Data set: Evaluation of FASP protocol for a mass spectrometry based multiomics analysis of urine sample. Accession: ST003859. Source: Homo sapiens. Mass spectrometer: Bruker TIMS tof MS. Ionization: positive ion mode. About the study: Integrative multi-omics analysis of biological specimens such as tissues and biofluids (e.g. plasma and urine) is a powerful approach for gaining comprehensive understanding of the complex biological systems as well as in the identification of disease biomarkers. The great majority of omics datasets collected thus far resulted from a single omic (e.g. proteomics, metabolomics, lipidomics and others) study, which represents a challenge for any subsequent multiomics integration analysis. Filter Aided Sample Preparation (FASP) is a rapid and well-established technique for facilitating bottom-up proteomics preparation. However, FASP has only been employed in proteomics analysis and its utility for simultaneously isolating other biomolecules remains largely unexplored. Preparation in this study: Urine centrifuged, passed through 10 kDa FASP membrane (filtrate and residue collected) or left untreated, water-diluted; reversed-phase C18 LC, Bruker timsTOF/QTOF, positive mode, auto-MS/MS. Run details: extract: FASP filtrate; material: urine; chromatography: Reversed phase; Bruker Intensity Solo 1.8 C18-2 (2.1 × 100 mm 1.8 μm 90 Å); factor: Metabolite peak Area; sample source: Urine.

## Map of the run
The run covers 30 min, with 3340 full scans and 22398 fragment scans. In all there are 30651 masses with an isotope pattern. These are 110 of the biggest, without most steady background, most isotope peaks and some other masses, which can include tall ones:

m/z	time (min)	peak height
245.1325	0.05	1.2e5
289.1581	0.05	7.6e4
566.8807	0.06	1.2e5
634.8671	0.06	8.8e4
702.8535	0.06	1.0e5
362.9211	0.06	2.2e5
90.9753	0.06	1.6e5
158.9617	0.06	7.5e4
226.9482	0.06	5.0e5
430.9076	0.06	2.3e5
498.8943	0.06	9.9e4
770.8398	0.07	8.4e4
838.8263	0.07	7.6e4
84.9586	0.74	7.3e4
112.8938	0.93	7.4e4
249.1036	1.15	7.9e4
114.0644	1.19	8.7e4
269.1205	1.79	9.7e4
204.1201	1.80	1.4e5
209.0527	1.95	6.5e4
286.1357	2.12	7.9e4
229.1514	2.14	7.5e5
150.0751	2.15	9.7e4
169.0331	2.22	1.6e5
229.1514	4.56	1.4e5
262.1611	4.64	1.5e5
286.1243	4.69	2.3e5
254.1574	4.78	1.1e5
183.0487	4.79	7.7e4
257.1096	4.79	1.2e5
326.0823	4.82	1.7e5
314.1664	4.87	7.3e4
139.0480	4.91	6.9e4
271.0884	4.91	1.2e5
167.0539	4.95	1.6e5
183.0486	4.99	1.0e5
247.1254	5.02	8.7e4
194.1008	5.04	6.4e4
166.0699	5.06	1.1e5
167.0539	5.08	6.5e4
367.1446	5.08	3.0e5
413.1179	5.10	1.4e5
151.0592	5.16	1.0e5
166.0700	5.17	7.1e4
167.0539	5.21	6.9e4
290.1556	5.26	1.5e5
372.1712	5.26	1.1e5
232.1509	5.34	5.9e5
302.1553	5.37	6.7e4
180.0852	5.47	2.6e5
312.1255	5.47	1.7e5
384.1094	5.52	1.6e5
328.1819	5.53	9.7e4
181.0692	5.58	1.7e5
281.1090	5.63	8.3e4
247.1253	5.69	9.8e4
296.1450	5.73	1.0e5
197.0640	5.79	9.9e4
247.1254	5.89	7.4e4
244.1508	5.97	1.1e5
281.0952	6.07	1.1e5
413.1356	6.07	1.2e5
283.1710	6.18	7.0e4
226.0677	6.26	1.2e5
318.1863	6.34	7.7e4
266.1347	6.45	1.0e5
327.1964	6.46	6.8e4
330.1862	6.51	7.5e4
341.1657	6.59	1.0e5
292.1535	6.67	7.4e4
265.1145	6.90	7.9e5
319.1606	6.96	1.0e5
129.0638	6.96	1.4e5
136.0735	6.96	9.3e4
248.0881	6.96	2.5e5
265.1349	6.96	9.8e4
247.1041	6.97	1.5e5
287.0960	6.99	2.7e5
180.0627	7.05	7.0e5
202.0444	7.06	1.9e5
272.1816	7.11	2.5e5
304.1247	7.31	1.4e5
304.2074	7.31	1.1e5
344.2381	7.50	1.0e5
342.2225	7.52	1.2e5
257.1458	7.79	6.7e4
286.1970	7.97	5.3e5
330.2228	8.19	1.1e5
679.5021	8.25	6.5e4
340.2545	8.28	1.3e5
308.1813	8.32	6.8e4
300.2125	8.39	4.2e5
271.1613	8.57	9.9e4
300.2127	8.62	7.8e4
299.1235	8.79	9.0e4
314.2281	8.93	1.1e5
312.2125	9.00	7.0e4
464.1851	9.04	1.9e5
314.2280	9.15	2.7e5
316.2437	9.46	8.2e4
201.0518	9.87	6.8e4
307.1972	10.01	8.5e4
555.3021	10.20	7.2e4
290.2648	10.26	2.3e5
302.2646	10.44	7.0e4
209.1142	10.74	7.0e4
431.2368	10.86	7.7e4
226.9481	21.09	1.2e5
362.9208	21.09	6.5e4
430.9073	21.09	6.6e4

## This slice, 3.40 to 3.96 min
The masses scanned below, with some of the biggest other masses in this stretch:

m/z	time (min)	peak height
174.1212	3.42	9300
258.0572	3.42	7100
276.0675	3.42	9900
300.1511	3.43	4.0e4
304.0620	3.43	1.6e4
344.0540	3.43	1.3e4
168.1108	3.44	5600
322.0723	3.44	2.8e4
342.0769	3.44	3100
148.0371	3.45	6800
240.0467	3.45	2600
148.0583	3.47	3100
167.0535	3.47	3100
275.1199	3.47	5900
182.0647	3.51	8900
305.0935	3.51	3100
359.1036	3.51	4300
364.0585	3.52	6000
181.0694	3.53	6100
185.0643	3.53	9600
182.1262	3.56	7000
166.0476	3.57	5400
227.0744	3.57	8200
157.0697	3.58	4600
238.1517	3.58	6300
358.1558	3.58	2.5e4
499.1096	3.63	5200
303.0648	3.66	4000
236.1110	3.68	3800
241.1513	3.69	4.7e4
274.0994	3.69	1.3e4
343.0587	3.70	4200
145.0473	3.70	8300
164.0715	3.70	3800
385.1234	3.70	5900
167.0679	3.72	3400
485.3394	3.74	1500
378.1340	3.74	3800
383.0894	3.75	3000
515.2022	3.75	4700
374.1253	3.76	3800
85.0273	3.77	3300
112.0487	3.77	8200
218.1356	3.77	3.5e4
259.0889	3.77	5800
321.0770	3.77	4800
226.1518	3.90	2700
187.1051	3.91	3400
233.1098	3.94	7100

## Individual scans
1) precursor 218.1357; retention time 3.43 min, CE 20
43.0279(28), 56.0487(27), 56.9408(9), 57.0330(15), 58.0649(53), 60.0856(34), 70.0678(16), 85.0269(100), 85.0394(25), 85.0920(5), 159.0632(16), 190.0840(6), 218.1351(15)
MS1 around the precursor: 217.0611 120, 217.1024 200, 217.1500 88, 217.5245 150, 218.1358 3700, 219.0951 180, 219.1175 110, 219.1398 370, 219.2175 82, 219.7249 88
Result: Ion formula C10H20NO4+; adduct and structure open.
Peak formulas, by exact mass: m/z 56.0487 C3H6N+ | m/z 57.0330 C3H5O+ | m/z 58.0649 C3H8N+ | m/z 85.0269 C4H5O2+ | m/z 159.0632 C7H11O4+ | m/z 218.1351 C10H20NO4+ precursor

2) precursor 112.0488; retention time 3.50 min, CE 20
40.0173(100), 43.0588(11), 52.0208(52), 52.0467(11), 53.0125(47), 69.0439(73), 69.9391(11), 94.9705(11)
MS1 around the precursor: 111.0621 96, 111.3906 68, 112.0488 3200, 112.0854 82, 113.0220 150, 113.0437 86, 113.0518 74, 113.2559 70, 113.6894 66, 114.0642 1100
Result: Likely formula C4H5N3O ([M+H]+, ion C4H6N3O+). A better scan would help confirm this.
Chance of each structure for C4H5N3O [M+H]+: Cytosine, N=c1ccnc(O)[nH]1 (0.13) | 1,3-dihydro-1,3,5-triazepin-2-one, O=C1NC=CN=CN1 (0.05) | imidazole-1-carboxamide, NC(=O)n1ccnc1 (0.03) | other (0.79)
Peak formulas, by exact mass: m/z 40.0173 C2H2N+ | m/z 53.0125 C2HN2+ | m/z 69.0439 C3H5N2+

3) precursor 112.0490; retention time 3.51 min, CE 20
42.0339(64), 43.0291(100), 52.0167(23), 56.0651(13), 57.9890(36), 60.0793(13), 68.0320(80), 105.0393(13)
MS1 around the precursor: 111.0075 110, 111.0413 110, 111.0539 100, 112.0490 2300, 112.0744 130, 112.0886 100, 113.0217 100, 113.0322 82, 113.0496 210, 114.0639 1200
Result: Ion formula probably C4H6N3O+. A better scan would help confirm this.
Chance of each structure for C4H5N3O [M+H]+: Cytosine, N=c1ccnc(O)[nH]1 (0.10) | other (0.90)
Peak formulas, by exact mass: m/z 42.0339 C2H4N+ | m/z 52.0167 C3H2N+

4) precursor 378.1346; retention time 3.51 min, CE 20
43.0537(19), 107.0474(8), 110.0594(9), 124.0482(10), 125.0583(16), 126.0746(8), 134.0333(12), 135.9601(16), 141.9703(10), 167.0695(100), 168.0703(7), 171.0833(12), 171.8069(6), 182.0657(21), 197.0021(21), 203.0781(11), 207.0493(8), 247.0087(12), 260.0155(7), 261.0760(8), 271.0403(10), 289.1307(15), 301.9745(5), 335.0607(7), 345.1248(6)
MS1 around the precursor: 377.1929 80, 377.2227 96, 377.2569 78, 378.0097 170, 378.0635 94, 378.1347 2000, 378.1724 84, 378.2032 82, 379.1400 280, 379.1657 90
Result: Ion formula probably C15H24NO10+. A better scan would help confirm this.
Peak formulas, by exact mass: m/z 43.0537 C3H7+ | m/z 107.0474 C7H7O+ | m/z 125.0583 C7H9O2+ | m/z 167.0695 C9H11O3+ | m/z 182.0657 C5H12NO6+ | m/z 207.0493 C7H11O7+ | m/z 247.0087 C8H7O9+ | m/z 261.0760 C14H13O5+

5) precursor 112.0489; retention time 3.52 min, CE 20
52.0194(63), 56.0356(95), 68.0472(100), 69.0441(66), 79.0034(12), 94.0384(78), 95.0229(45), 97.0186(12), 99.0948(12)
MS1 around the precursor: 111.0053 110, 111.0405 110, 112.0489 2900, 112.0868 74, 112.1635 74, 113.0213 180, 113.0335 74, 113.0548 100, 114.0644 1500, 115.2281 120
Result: Ion formula C4H6N3O+; adduct and structure open.
Peak formulas, by exact mass: m/z 52.0194 C3H2N+ | m/z 69.0441 C3H5N2+ | m/z 94.0384 C4H4N3+ | m/z 95.0229 C4H3N2O+

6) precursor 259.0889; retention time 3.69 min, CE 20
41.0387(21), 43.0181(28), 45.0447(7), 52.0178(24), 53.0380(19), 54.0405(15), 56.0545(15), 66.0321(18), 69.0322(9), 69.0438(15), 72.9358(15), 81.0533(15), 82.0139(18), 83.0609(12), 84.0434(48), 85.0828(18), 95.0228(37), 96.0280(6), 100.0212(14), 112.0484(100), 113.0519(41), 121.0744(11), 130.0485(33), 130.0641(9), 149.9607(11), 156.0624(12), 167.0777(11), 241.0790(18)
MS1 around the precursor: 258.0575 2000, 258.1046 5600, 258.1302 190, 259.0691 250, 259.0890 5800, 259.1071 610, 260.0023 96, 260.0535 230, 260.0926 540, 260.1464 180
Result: Ion formula probably C10H15N2O6+. A better scan would help confirm this.
Peak formulas, by exact mass: m/z 41.0387 C3H5+ | m/z 43.0181 C2H3O+ | m/z 52.0178 C3H2N+ | m/z 53.0380 C4H5+ | m/z 66.0321 C4H4N+ | m/z 69.0322 C4H5O+ | m/z 69.0438 C3H5N2+ | m/z 83.0609 C4H7N2+ | m/z 84.0434 C4H6NO+ | m/z 95.0228 C4H3N2O+ | m/z 121.0744 C7H9N2+ | m/z 130.0485 C5H8NO3+ | m/z 130.0641 C9H8N+ | m/z 241.0790 C10H13N2O5+

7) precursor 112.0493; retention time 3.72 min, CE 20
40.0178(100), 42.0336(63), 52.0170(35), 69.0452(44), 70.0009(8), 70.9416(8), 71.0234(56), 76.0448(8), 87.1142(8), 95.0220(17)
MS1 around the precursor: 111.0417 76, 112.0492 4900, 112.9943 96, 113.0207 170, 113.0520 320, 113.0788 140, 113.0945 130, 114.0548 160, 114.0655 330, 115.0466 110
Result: Ion formula C4H6N3O+; adduct and structure open.
Peak formulas, by exact mass: m/z 40.0178 C2H2N+ | m/z 42.0336 C2H4N+ | m/z 52.0170 C3H2N+ | m/z 69.0452 C3H5N2+ | m/z 71.0234 C2H3N2O+ | m/z 95.0220 C4H3N2O+

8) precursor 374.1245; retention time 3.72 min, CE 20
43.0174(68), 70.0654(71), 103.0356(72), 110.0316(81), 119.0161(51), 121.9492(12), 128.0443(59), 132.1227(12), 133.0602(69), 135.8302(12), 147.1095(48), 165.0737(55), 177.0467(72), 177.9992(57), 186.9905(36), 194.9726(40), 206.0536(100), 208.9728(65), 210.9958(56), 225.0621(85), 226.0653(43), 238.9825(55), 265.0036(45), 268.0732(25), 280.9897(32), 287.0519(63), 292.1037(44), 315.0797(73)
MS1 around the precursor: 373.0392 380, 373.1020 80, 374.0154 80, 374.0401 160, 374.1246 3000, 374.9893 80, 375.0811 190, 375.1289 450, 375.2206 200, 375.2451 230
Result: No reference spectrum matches. No formula scored well. Low-mass fragments fit 70.0654 C4H8N+, 43.0174 C2H3O+.

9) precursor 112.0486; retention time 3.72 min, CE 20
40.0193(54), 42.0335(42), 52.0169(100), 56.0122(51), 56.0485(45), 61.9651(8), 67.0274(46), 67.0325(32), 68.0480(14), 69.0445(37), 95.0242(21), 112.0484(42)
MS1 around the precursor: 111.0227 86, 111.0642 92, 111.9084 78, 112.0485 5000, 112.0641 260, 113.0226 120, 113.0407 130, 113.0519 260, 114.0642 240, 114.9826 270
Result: C4H5N3O, [M+H]+: Cytosine or an isomer (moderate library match). Nc1cc[nH]c(=O)n1. Belongs to Organoheterocyclic compounds > Diazines.
Peak formulas, by exact mass: m/z 40.0193 C2H2N+ | m/z 42.0335 C2H4N+ | m/z 52.0169 C3H2N+ | m/z 67.0274 C3H3N2+ | m/z 69.0445 C3H5N2+ | m/z 95.0242 C4H3N2O+ | m/z 112.0484 C4H6N3O+ precursor

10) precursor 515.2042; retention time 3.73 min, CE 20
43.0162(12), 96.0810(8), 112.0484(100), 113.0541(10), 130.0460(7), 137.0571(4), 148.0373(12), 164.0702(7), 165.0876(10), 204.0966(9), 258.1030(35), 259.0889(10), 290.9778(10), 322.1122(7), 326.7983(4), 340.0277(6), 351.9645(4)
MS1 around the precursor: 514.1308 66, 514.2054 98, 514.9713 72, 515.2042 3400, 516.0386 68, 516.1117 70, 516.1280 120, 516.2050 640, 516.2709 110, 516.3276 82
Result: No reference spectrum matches. No formula scored well. Low-mass fragments fit 96.0810 C6H10N+, 43.0162 C2H3O+.

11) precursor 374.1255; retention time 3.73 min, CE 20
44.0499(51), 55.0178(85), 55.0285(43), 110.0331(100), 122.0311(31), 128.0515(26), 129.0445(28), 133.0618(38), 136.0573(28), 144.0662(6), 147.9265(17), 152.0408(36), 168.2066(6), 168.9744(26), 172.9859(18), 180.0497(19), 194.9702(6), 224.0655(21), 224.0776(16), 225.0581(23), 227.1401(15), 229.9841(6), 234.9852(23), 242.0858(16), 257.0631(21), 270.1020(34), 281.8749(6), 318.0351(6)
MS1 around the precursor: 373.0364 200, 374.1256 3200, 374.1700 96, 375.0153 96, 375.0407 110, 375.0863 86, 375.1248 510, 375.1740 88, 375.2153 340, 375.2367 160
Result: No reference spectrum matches. No formula scored well. Mass differences fit C5H8O4 to 242.0858. Low-mass fragments fit 55.0285 C2H3N2+, 55.0178 C3H3O+, 44.0499 C2H6N+.

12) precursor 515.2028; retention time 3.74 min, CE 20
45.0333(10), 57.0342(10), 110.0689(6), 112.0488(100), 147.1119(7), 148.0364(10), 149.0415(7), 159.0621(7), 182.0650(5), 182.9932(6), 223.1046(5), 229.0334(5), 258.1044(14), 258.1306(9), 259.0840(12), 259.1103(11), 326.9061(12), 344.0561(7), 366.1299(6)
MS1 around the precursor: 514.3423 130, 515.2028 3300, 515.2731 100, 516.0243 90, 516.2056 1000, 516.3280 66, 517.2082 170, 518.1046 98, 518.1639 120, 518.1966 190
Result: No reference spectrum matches. No formula scored well. Low-mass fragments fit 57.0342 C3H5O+, 45.0333 C2H5O+.

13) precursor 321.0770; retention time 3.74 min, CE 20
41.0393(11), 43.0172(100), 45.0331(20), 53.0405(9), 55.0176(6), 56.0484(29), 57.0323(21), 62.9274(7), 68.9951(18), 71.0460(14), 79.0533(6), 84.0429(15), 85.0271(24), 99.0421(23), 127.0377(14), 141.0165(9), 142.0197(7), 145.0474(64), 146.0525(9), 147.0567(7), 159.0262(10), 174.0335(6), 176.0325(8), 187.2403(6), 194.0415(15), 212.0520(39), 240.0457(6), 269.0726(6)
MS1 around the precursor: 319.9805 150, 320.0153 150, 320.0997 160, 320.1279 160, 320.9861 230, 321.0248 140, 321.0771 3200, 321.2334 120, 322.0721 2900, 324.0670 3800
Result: Ion formula probably C12H17O10+. A better scan would help confirm this.
Peak formulas, by exact mass: m/z 41.0393 C3H5+ | m/z 43.0172 C2H3O+ | m/z 45.0331 C2H5O+ | m/z 55.0176 C3H3O+ | m/z 57.0323 C3H5O+ | m/z 68.9951 C3HO2+ | m/z 79.0533 C6H7+ | m/z 85.0271 C4H5O2+ | m/z 99.0421 C5H7O2+ | m/z 127.0377 C6H7O3+ | m/z 141.0165 C6H5O4+ | m/z 145.0474 C6H9O4+ | m/z 159.0262 C6H7O5+

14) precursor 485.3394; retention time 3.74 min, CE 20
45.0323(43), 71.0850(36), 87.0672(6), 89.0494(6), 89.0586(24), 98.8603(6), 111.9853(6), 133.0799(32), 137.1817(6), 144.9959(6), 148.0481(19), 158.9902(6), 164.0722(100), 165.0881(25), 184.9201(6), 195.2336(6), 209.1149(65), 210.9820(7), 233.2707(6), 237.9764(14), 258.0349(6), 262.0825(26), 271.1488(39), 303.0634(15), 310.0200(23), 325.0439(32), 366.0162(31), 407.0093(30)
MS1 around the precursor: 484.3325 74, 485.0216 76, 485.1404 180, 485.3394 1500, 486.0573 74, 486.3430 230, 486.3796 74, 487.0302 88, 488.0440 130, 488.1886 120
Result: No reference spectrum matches. No formula scored well. Low-mass fragments fit 89.0586 C4H9O2+, 71.0850 C5H11+, 45.0323 C2H5O+.

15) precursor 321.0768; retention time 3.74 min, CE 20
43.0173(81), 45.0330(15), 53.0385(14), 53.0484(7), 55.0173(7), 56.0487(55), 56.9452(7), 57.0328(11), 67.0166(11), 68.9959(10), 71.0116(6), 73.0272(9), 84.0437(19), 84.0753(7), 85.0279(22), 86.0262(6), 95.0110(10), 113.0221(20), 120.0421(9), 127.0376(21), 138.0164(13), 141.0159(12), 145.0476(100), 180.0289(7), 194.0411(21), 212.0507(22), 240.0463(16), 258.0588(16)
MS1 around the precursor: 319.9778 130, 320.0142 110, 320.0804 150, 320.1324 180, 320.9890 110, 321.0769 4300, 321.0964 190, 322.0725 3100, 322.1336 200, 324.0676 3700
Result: Ion formula probably C12H17O10+. A better scan would help confirm this.
Peak formulas, by exact mass: m/z 43.0173 C2H3O+ | m/z 45.0330 C2H5O+ | m/z 53.0385 C4H5+ | m/z 55.0173 C3H3O+ | m/z 57.0328 C3H5O+ | m/z 67.0166 C4H3O+ | m/z 68.9959 C3HO2+ | m/z 71.0116 C3H3O2+ | m/z 73.0272 C3H5O2+ | m/z 85.0279 C4H5O2+ | m/z 95.0110 C5H3O2+ | m/z 113.0221 C5H5O3+ | m/z 127.0376 C6H7O3+ | m/z 141.0159 C6H5O4+ | m/z 145.0476 C6H9O4+

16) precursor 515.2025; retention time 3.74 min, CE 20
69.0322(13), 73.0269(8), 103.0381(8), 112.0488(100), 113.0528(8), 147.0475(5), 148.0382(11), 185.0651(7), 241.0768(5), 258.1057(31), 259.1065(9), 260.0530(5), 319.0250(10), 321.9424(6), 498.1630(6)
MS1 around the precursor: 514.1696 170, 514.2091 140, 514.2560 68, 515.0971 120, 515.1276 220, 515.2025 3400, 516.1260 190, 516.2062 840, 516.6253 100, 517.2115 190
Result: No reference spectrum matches. No formula scored well. Low-mass fragments fit 103.0381 C4H7O3+, 73.0269 C3H5O2+.

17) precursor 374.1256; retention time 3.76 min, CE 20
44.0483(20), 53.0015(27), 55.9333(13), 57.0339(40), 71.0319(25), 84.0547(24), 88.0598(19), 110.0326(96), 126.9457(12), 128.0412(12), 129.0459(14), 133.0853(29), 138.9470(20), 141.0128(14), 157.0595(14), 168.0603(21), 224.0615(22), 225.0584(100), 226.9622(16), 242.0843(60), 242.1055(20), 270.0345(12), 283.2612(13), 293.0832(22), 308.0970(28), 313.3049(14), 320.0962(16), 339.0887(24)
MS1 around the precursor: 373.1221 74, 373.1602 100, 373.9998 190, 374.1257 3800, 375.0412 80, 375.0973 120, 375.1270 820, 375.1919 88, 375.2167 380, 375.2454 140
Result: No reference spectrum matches. Candidate ion formulas, none certain: C17H20N5O3S+, score 0.13. Mass differences fit H2O + NH3 to 339.0887, 3 H2O to 320.0962, C5H8O4 to 242.0843. Low-mass fragments fit 110.0326 C4H4N3O+, 57.0339 C3H5O+, 44.0483 C2H6N+.

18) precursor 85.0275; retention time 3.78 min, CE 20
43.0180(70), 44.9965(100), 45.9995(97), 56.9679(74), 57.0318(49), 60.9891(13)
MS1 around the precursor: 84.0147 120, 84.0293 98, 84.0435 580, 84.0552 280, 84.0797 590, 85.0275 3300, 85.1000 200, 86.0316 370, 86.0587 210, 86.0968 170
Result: Ion formula C4H5O2+; adduct and structure open. A better scan would help confirm this.
Peak formulas, by exact mass: m/z 43.0180 C2H3O+ | m/z 44.9965 CHO2+ | m/z 57.0318 C3H5O+

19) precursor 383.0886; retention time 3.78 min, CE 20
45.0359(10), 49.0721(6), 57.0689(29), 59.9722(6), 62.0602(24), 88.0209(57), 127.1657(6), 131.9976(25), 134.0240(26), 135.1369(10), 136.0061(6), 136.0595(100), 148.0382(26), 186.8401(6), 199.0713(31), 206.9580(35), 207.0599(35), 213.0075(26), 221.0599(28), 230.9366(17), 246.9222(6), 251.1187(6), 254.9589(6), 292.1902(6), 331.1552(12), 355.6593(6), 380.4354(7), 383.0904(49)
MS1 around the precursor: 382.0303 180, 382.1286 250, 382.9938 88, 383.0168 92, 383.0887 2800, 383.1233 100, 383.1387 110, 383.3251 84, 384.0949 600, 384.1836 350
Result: Ion formula probably C15H20NaO10+. This ion alone may not settle the call. Much of the strong signal is not assigned to this ion.

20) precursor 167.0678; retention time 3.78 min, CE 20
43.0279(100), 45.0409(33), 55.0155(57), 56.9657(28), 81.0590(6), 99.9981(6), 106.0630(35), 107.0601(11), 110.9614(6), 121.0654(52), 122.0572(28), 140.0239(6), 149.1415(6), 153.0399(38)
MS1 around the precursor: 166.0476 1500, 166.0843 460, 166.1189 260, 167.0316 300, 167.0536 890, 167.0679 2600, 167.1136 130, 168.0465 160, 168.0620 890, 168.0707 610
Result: Ion formula probably C9H11O3+. A better scan would help confirm this. Much of the strong signal is not assigned to this ion.

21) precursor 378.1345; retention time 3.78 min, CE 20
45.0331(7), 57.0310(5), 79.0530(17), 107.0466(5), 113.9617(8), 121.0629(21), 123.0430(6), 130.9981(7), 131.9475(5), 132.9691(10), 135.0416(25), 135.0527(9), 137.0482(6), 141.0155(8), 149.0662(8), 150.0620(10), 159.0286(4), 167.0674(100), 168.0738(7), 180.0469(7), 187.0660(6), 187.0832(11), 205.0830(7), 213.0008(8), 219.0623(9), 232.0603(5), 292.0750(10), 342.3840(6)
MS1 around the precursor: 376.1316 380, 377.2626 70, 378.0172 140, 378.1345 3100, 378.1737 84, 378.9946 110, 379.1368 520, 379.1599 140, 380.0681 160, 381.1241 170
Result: Ion formula probably C15H24NO10+. A better scan would help confirm this. Much of the strong signal is not assigned to this ion.

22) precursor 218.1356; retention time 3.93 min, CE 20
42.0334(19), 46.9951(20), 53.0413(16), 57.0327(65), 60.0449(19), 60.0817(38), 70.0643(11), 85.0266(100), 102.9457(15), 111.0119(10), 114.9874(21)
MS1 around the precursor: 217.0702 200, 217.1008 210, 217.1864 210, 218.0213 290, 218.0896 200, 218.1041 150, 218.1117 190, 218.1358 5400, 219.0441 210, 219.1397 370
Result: Ion formula C10H20NO4+; adduct and structure open.
Peak formulas, by exact mass: m/z 42.0334 C2H4N+ | m/z 57.0327 C3H5O+ | m/z 60.0449 C2H6NO+ | m/z 60.0817 C3H10N+ | m/z 70.0643 C4H8N+ | m/z 85.0266 C4H5O2+

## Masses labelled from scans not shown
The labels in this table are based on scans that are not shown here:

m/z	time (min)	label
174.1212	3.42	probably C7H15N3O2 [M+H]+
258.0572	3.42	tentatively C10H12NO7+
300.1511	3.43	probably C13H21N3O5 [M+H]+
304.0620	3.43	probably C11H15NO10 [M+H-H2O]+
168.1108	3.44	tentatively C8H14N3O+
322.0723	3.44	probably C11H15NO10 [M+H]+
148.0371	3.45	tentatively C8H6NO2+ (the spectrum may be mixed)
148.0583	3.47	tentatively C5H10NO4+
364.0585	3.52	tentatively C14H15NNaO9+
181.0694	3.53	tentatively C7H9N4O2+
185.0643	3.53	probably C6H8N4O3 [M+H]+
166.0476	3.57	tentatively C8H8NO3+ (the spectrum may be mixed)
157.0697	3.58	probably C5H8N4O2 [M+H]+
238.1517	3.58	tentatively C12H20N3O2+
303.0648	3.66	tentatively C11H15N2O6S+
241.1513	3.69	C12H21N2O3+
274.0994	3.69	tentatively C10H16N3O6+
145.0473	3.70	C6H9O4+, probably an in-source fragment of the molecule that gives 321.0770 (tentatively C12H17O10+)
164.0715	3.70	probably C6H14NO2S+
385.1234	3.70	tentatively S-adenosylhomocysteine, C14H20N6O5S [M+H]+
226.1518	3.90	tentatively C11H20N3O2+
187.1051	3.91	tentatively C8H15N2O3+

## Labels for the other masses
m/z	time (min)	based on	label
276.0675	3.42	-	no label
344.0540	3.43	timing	probably [M+Na]+ of the molecule that gives 322.0723 (C11H15NO10)
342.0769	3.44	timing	probably [M+H]+ of the molecule that gives 364.0585 (tentatively C14H15NO9)
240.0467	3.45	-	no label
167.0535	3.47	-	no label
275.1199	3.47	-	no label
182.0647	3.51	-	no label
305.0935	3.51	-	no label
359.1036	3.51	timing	probably [M+NH4]+ of the molecule that gives 364.0585 (tentatively C14H15NO9)
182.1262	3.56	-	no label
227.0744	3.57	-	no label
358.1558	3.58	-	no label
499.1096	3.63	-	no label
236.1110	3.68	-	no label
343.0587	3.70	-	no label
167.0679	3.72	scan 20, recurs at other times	tentatively C9H11O3+ (the spectrum may be mixed) (perhaps background, or a peak's tail)
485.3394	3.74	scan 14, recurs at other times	no label (perhaps background, or a peak's tail)
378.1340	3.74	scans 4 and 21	tentatively C15H24NO10+
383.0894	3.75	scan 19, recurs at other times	tentatively C15H20NaO10+ (the spectrum may be mixed) (perhaps background, or a peak's tail)
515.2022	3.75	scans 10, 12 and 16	no label
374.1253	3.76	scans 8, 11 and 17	no label
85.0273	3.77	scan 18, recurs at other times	probably C4H5O2+ (perhaps background, or a peak's tail)
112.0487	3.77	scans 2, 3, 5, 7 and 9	tentatively Cytosine or an isomer, C4H5N3O [M+H]+
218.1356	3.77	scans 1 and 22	C10H20NO4+
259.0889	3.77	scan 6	tentatively C10H15N2O6+
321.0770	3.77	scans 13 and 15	tentatively C12H17O10+
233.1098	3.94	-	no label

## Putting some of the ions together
- At 3.44 min, 2 masses probably come from one molecule, C11H15NO10: 322.0723 [M+H]+ and 344.0540 [M+Na]+.
- At 3.52 min, 3 masses probably come from one molecule, C14H15NO9: 364.0585 [M+Na]+, 342.0769 [M+H]+ and 359.1036 [M+NH4]+.